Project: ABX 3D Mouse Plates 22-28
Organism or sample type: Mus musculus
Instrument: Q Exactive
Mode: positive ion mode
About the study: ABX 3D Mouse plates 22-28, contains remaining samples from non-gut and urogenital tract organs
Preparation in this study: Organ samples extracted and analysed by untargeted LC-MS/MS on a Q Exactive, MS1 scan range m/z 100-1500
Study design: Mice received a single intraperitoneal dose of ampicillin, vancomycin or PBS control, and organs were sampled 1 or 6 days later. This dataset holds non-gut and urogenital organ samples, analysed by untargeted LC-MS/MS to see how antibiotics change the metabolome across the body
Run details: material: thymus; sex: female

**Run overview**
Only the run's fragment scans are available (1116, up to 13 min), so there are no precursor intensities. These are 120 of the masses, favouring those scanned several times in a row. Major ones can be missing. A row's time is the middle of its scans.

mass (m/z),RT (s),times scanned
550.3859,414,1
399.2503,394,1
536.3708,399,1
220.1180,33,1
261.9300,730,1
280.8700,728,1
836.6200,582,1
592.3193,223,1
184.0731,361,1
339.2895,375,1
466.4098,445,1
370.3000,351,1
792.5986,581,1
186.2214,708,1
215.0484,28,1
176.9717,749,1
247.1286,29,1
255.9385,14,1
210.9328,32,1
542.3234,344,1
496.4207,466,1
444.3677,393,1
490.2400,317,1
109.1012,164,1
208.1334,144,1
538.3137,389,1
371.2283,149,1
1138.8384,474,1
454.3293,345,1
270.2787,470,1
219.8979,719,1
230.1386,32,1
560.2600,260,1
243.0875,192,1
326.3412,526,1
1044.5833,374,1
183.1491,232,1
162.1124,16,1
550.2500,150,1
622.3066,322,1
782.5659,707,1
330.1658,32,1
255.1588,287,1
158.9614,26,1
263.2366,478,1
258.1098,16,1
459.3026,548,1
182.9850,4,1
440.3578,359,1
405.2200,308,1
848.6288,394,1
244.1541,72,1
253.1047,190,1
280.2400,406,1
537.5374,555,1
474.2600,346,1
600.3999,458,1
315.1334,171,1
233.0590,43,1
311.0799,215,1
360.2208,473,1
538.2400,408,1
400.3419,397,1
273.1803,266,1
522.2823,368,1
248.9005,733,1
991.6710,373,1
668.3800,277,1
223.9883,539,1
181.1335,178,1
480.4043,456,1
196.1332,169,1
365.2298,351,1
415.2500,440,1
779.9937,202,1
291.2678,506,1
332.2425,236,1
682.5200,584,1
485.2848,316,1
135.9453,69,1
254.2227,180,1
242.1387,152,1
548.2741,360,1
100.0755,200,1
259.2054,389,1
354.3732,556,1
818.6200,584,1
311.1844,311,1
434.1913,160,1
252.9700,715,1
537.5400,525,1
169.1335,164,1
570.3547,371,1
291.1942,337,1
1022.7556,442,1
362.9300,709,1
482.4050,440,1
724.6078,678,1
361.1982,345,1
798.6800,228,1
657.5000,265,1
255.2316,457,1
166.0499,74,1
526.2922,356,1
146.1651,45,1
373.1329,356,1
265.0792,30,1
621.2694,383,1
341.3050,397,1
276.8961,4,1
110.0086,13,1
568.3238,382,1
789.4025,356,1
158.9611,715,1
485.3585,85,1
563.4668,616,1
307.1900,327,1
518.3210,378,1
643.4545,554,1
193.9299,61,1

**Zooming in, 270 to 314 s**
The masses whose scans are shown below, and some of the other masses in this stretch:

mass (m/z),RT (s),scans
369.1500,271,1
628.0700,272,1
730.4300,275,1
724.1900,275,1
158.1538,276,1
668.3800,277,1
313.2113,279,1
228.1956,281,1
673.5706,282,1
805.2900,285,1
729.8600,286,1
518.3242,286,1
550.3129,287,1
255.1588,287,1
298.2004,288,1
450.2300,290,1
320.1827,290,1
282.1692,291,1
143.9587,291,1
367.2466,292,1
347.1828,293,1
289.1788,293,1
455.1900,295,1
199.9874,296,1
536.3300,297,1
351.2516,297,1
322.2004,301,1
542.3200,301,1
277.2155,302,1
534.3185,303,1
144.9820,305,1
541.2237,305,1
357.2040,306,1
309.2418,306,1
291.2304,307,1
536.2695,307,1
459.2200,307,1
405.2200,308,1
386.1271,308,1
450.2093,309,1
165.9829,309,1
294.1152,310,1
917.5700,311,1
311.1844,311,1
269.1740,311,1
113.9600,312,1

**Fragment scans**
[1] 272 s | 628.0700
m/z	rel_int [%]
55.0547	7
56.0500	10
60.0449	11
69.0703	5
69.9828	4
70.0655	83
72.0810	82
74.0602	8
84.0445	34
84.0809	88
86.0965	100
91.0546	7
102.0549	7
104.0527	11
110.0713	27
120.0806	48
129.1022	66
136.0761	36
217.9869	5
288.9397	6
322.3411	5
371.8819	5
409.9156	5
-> Small ions: 136.0761 C8H10NO+, 129.1022 C6H13N2O+, 120.0806 C8H10N+, 110.0713 C5H8N3+, 102.0549 C4H8NO2+, 91.0546 C7H7+, 86.0965 C5H12N+, 84.0809 C5H10N+, 84.0445 C4H6NO+, 74.0602 C3H8NO+, 72.0810 C4H10N+, 70.0655 C4H8N+, 60.0449 C2H6NO+, 56.0500 C3H6N+, 55.0547 C4H7+. Commonly read as 136.0761 (tyrosine immonium), 120.0806 (phenylalanine immonium), 110.0713 (histidine immonium), though other structures fit.

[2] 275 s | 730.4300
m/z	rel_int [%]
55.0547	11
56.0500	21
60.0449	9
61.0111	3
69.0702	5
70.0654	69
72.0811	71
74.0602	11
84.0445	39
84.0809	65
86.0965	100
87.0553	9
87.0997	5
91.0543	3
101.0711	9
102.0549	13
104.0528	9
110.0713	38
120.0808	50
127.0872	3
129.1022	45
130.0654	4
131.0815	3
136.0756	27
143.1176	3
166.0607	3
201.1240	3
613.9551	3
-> Small ions: 136.0756 C8H10NO+, 129.1022 C6H13N2O+, 120.0808 C8H10N+, 110.0713 C5H8N3+, 102.0549 C4H8NO2+, 101.0711 C4H9N2O+, 87.0553 C3H7N2O+, 86.0965 C5H12N+, 84.0809 C5H10N+, 84.0445 C4H6NO+, 74.0602 C3H8NO+, 72.0811 C4H10N+, 70.0654 C4H8N+, 60.0449 C2H6NO+, 56.0500 C3H6N+, 55.0547 C4H7+. Commonly read as 136.0756 (tyrosine immonium), 120.0808 (phenylalanine immonium), 110.0713 (histidine immonium), though other structures fit.

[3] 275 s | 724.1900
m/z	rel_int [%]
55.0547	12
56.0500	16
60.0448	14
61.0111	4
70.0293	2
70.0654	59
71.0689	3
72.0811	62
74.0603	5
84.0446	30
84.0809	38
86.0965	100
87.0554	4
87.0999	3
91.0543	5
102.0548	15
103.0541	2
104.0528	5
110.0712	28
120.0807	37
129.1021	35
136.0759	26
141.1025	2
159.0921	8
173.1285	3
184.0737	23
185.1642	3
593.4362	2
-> Small ions: 159.0921 C10H11N2+, 136.0759 C8H10NO+, 129.1021 C6H13N2O+, 120.0807 C8H10N+, 110.0712 C5H8N3+, 102.0548 C4H8NO2+, 86.0965 C5H12N+, 84.0809 C5H10N+, 84.0446 C4H6NO+, 72.0811 C4H10N+, 70.0654 C4H8N+, 60.0448 C2H6NO+, 56.0500 C3H6N+, 55.0547 C4H7+. Commonly read as 136.0759 (tyrosine immonium), 120.0807 (phenylalanine immonium), 110.0712 (histidine immonium), though other structures fit.

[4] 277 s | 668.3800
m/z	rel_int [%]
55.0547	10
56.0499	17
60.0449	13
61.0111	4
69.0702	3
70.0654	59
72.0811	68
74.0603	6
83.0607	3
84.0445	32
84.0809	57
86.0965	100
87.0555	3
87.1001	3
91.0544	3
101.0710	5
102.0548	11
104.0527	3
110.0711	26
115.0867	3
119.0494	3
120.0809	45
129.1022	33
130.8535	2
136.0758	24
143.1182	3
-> Small ions: 136.0758 C8H10NO+, 129.1022 C6H13N2O+, 120.0809 C8H10N+, 110.0711 C5H8N3+, 102.0548 C4H8NO2+, 101.0710 C4H9N2O+, 86.0965 C5H12N+, 84.0809 C5H10N+, 84.0445 C4H6NO+, 74.0603 C3H8NO+, 72.0811 C4H10N+, 70.0654 C4H8N+, 60.0449 C2H6NO+, 56.0499 C3H6N+, 55.0547 C4H7+. Commonly read as 136.0758 (tyrosine immonium), 120.0809 (phenylalanine immonium), 110.0711 (histidine immonium), though other structures fit.

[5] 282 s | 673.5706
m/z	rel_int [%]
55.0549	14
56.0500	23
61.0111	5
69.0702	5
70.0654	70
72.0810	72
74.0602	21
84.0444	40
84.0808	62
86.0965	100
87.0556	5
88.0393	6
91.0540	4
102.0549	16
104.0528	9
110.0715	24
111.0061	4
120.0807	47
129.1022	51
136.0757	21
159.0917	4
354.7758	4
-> Small ions: 136.0757 C8H10NO+, 129.1022 C6H13N2O+, 120.0807 C8H10N+, 110.0715 C5H8N3+, 102.0549 C4H8NO2+, 88.0393 C3H6NO2+, 86.0965 C5H12N+, 84.0808 C5H10N+, 84.0444 C4H6NO+, 74.0602 C3H8NO+, 72.0810 C4H10N+, 70.0654 C4H8N+, 69.0702 C5H9+, 56.0500 C3H6N+. Commonly read as 136.0757 (tyrosine immonium), 120.0807 (phenylalanine immonium), 110.0715 (histidine immonium), though other structures fit. Ranked ion formulas (unconfirmed): C38H77N2O7+, score 0.30.

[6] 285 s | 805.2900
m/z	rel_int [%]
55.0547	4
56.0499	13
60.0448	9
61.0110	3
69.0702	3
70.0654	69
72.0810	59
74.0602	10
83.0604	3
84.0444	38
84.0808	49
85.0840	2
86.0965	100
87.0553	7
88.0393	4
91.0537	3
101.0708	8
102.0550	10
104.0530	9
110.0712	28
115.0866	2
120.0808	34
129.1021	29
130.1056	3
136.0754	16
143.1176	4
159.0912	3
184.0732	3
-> Small ions: 136.0754 C8H10NO+, 129.1021 C6H13N2O+, 120.0808 C8H10N+, 110.0712 C5H8N3+, 102.0550 C4H8NO2+, 101.0708 C4H9N2O+, 87.0553 C3H7N2O+, 86.0965 C5H12N+, 84.0808 C5H10N+, 84.0444 C4H6NO+, 74.0602 C3H8NO+, 72.0810 C4H10N+, 70.0654 C4H8N+, 60.0448 C2H6NO+, 56.0499 C3H6N+. Commonly read as 136.0754 (tyrosine immonium), 120.0808 (phenylalanine immonium), 110.0712 (histidine immonium), though other structures fit.

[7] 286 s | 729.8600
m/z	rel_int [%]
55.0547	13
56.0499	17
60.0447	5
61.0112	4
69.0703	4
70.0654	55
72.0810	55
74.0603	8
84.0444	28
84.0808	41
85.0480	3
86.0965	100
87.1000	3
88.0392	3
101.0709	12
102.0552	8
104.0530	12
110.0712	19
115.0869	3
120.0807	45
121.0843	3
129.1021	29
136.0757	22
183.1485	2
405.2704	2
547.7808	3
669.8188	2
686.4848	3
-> Ranked ion formulas (unconfirmed): C15H18BrKNO21S2+, score 0.62. The first would be C15H18BrNO21S2 as [M+K]+. Under C15H18BrKNO21S2+: fragments: 136.0757 C8H10NO+, 120.0807 C8H10N+, 104.0530 C4H10NS+, 102.0552 C4H8NO2+, 86.0965 C5H12N+, 84.0808 C5H10N+, 84.0444 C4H6NO+, 74.0603 C3H8NO+, 72.0810 C4H10N+, 70.0654 C4H8N+, 61.0112 C2H5S+, 60.0447 C2H6NO+, 56.0499 C3H6N+, 55.0547 C4H7+.

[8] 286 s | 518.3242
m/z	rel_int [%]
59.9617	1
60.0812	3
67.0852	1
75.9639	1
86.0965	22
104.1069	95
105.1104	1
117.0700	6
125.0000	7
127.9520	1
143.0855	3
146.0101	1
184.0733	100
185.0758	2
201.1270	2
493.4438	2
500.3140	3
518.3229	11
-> LPC 18:3, C26H48NO7P, [M+H]+; lysophosphatidylcholine by its class-specific fragments. Double-bond position and branching are not determined.
Fragment ions: 518.3229: C26H49NO7P+ (precursor); 184.0733: C5H15NO4P+; 125.0000: C2H6O4P+; 117.0700: C9H9+; 104.1069: C5H14NO+; 86.0965: C5H12N+

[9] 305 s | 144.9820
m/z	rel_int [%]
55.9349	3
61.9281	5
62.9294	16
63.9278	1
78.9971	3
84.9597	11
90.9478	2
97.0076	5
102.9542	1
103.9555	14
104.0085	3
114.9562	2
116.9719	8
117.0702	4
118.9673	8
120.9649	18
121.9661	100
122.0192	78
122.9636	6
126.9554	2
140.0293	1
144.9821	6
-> Likely inorganic or metal-containing ion.

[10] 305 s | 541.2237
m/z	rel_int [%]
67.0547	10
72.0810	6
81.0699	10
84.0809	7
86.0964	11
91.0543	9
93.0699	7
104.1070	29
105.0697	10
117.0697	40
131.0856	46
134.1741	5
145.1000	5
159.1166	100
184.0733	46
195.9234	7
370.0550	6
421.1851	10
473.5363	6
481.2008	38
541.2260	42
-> Small ions: 159.1166 C12H15+, 131.0856 C10H11+, 117.0697 C9H9+, 105.0697 C8H9+, 104.1070 C5H14NO+, 93.0699 C7H9+, 91.0543 C7H7+, 86.0964 C5H12N+, 84.0809 C5H10N+, 81.0699 C6H9+, 72.0810 C4H10N+, 67.0547 C5H7+. Commonly read as 104.1070 (choline), though other structures fit.

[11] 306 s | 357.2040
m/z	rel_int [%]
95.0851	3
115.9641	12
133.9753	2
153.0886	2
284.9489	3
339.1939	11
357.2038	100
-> Tentative composition C20H30NaO4+.

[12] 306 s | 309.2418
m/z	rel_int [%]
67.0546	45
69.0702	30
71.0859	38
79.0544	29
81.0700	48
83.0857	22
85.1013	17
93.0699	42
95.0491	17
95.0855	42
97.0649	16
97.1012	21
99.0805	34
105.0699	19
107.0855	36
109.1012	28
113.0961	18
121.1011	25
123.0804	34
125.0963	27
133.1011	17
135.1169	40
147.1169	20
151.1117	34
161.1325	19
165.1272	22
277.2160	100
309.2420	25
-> Likely the lipid FA 18:3;O methyl ester (C19H32O3, [M+H]+).
Fragment ions: 309.2420: C19H33O3+ (precursor); 277.2160: C18H29O2+; 165.1272: C11H17O+; 161.1325: C12H17+; 151.1117: C10H15O+; 147.1169: C11H15+; 135.1169: C10H15+; 133.1011: C10H13+; 125.0963: C8H13O+; 123.0804: C8H11O+; 121.1011: C9H13+; 113.0961: C7H13O+; 109.1012: C8H13+; 107.0855: C8H11+; 105.0699: C8H9+; 99.0805: C6H11O+; 97.1012: C7H13+; 97.0649: C6H9O+; 95.0855: C7H11+; 95.0491: C6H7O+; 93.0699: C7H9+; 85.1013: C6H13+; 83.0857: C6H11+; 81.0700: C6H9+; 79.0544: C6H7+; 71.0859: C5H11+; 69.0702: C5H9+; 67.0546: C5H7+

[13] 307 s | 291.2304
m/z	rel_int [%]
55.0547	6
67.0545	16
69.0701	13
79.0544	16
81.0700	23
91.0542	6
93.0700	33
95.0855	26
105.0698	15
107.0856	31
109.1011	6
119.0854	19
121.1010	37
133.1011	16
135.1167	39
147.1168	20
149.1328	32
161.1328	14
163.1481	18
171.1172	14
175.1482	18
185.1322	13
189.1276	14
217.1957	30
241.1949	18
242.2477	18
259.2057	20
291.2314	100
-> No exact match. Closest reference: FA 18:4 ethyl ester ([M+H]+ 305.2475), shifted by -14.0157 (-CH2). Ion C19H31O2+, neutral C19H30O2. Reads as one CH2 fewer (demethylated form or lower homolog). The scaffold is a hypothesis.
Fragment ions: 291.2314: C19H31O2+ (precursor); 259.2057: C18H27O+; 241.1949: C18H25+; 217.1957: C16H25+; 175.1482: C13H19+; 163.1481: C12H19+; 161.1328: C12H17+; 149.1328: C11H17+; 147.1168: C11H15+; 135.1167: C10H15+; 133.1011: C10H13+; 121.1010: C9H13+; 119.0854: C9H11+; 109.1011: C8H13+; 107.0856: C8H11+; 105.0698: C8H9+; 95.0855: C7H11+; 93.0700: C7H9+; 91.0542: C7H7+; 81.0700: C6H9+; 79.0544: C6H7+; 69.0701: C5H9+; 67.0545: C5H7+; 55.0547: C4H7+

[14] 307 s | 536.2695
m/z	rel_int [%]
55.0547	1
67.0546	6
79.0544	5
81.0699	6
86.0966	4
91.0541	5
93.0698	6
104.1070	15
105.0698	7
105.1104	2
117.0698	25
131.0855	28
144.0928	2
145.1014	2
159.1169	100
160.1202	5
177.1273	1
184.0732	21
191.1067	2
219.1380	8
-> Tentative composition C24H42NO12+. A better scan would help confirm this.
Fragment ions: 219.1380: C14H19O2+; 159.1169: C12H15+; 131.0855: C10H11+; 117.0698: C9H9+; 105.0698: C8H9+; 93.0698: C7H9+; 91.0541: C7H7+; 81.0699: C6H9+; 79.0544: C6H7+; 67.0546: C5H7+

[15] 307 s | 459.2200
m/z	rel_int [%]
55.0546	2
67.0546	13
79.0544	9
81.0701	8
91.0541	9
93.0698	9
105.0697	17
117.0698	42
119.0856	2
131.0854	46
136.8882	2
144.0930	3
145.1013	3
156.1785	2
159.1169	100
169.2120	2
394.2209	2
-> Tentative composition C22H35O10+.
Fragment ions: 159.1169: C12H15+; 131.0854: C10H11+; 117.0698: C9H9+; 105.0697: C8H9+; 93.0698: C7H9+; 91.0541: C7H7+; 81.0701: C6H9+; 79.0544: C6H7+; 67.0546: C5H7+

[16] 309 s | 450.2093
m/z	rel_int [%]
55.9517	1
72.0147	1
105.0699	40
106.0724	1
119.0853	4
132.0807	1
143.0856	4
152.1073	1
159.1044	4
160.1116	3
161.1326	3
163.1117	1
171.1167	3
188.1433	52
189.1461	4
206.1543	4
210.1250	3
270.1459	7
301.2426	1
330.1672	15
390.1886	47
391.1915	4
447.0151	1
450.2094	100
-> Neutral losses: C2H4O2 to 390.1886, C6H12O6 to 270.1459. Small ions: 171.1167 C13H15+, 161.1326 C12H17+, 160.1116 C11H14N+, 143.0856 C11H11+, 119.0853 C9H11+, 105.0699 C8H9+. Ranked ion formulas (unconfirmed): C21H33NNaO8+, score 0.19.

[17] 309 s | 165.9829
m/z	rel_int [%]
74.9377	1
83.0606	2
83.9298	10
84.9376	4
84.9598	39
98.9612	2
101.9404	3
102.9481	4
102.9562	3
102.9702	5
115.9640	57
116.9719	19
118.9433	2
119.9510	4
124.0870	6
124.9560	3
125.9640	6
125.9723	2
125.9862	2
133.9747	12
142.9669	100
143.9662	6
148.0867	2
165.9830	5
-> Likely inorganic or metal-containing ion.

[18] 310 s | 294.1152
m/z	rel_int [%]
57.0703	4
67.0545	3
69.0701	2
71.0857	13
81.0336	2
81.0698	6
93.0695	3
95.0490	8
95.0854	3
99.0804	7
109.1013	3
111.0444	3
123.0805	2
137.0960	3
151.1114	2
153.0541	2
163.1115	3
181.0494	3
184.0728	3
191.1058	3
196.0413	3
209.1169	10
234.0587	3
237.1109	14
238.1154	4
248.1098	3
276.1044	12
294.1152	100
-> Neutral losses: H2O to 276.1044, CH2O2 to 248.1098. Small ions: 163.1115 C11H15O+, 151.1114 C10H15O+, 137.0960 C9H13O+, 123.0805 C8H11O+, 111.0444 C6H7O2+, 109.1013 C8H13+, 99.0804 C6H11O+, 95.0854 C7H11+, 95.0490 C6H7O+, 93.0695 C7H9+, 81.0698 C6H9+, 81.0336 C5H5O+, 71.0857 C5H11+, 69.0701 C5H9+, 67.0545 C5H7+, 57.0703 C4H9+.

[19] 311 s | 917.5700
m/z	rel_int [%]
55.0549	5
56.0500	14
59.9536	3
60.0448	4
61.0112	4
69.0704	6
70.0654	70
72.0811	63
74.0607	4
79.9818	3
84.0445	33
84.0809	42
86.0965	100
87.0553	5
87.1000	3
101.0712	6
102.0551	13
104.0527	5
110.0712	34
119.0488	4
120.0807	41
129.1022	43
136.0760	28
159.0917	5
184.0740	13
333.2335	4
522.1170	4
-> Small ions: 136.0760 C8H10NO+, 129.1022 C6H13N2O+, 120.0807 C8H10N+, 110.0712 C5H8N3+, 102.0551 C4H8NO2+, 101.0712 C4H9N2O+, 86.0965 C5H12N+, 84.0809 C5H10N+, 84.0445 C4H6NO+, 72.0811 C4H10N+, 70.0654 C4H8N+, 69.0704 C5H9+, 56.0500 C3H6N+. Commonly read as 136.0760 (tyrosine immonium), 120.0807 (phenylalanine immonium), 110.0712 (histidine immonium), though other structures fit.

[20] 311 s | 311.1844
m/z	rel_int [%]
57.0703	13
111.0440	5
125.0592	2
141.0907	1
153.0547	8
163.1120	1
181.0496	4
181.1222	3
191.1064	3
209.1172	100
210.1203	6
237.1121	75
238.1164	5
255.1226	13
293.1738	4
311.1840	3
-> Ion C17H27O5+, likely [M+H]+ of C17H26O5; structure open.
Fragment ions: 311.1840: C17H27O5+ (precursor); 293.1738: C17H25O4+; 255.1226: C13H19O5+; 237.1121: C13H17O4+; 209.1172: C12H17O3+; 181.0496: C9H9O4+; 153.0547: C8H9O3+; 111.0440: C6H7O2+; 57.0703: C4H9+

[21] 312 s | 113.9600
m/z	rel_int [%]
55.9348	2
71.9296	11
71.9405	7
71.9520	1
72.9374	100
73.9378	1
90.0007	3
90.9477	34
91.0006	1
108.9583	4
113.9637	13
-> Likely inorganic or metal-containing ion.

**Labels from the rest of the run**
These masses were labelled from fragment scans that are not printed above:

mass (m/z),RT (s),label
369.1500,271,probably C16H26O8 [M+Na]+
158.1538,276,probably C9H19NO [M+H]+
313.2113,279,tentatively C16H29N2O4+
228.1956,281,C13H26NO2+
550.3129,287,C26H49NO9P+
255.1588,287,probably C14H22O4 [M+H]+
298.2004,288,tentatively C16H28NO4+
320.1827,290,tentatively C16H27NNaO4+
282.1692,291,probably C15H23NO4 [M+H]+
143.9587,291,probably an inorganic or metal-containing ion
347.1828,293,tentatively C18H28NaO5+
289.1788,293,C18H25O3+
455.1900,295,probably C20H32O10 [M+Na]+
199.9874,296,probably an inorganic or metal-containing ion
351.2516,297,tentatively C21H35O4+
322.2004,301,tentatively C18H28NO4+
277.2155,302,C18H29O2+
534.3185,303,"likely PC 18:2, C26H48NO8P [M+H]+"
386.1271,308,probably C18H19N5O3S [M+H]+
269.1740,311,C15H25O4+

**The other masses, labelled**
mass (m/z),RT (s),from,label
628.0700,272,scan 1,no label
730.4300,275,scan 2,no label
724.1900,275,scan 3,no label
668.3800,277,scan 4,no label
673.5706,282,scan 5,no label
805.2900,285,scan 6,no label
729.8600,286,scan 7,no label
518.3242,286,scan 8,"LPC 18:3, C26H48NO7P [M+H]+"
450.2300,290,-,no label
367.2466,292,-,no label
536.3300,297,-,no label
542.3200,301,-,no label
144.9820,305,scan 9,probably an inorganic or metal-containing ion
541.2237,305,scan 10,no label
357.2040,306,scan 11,tentatively C20H30NaO4+
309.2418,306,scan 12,"likely FA 18:3;O methyl ester, C19H32O3 [M+H]+"
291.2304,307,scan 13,probably C19H30O2 [M+H]+
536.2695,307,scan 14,tentatively C24H42NO12+
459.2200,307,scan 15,tentatively C22H35O10+
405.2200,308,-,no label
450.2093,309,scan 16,no label
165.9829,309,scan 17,probably an inorganic or metal-containing ion
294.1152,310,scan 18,no label
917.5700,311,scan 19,no label
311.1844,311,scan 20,probably C17H26O5 [M+H]+
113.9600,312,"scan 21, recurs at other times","probably an inorganic or metal-containing ion (perhaps background, or a peak's tail)"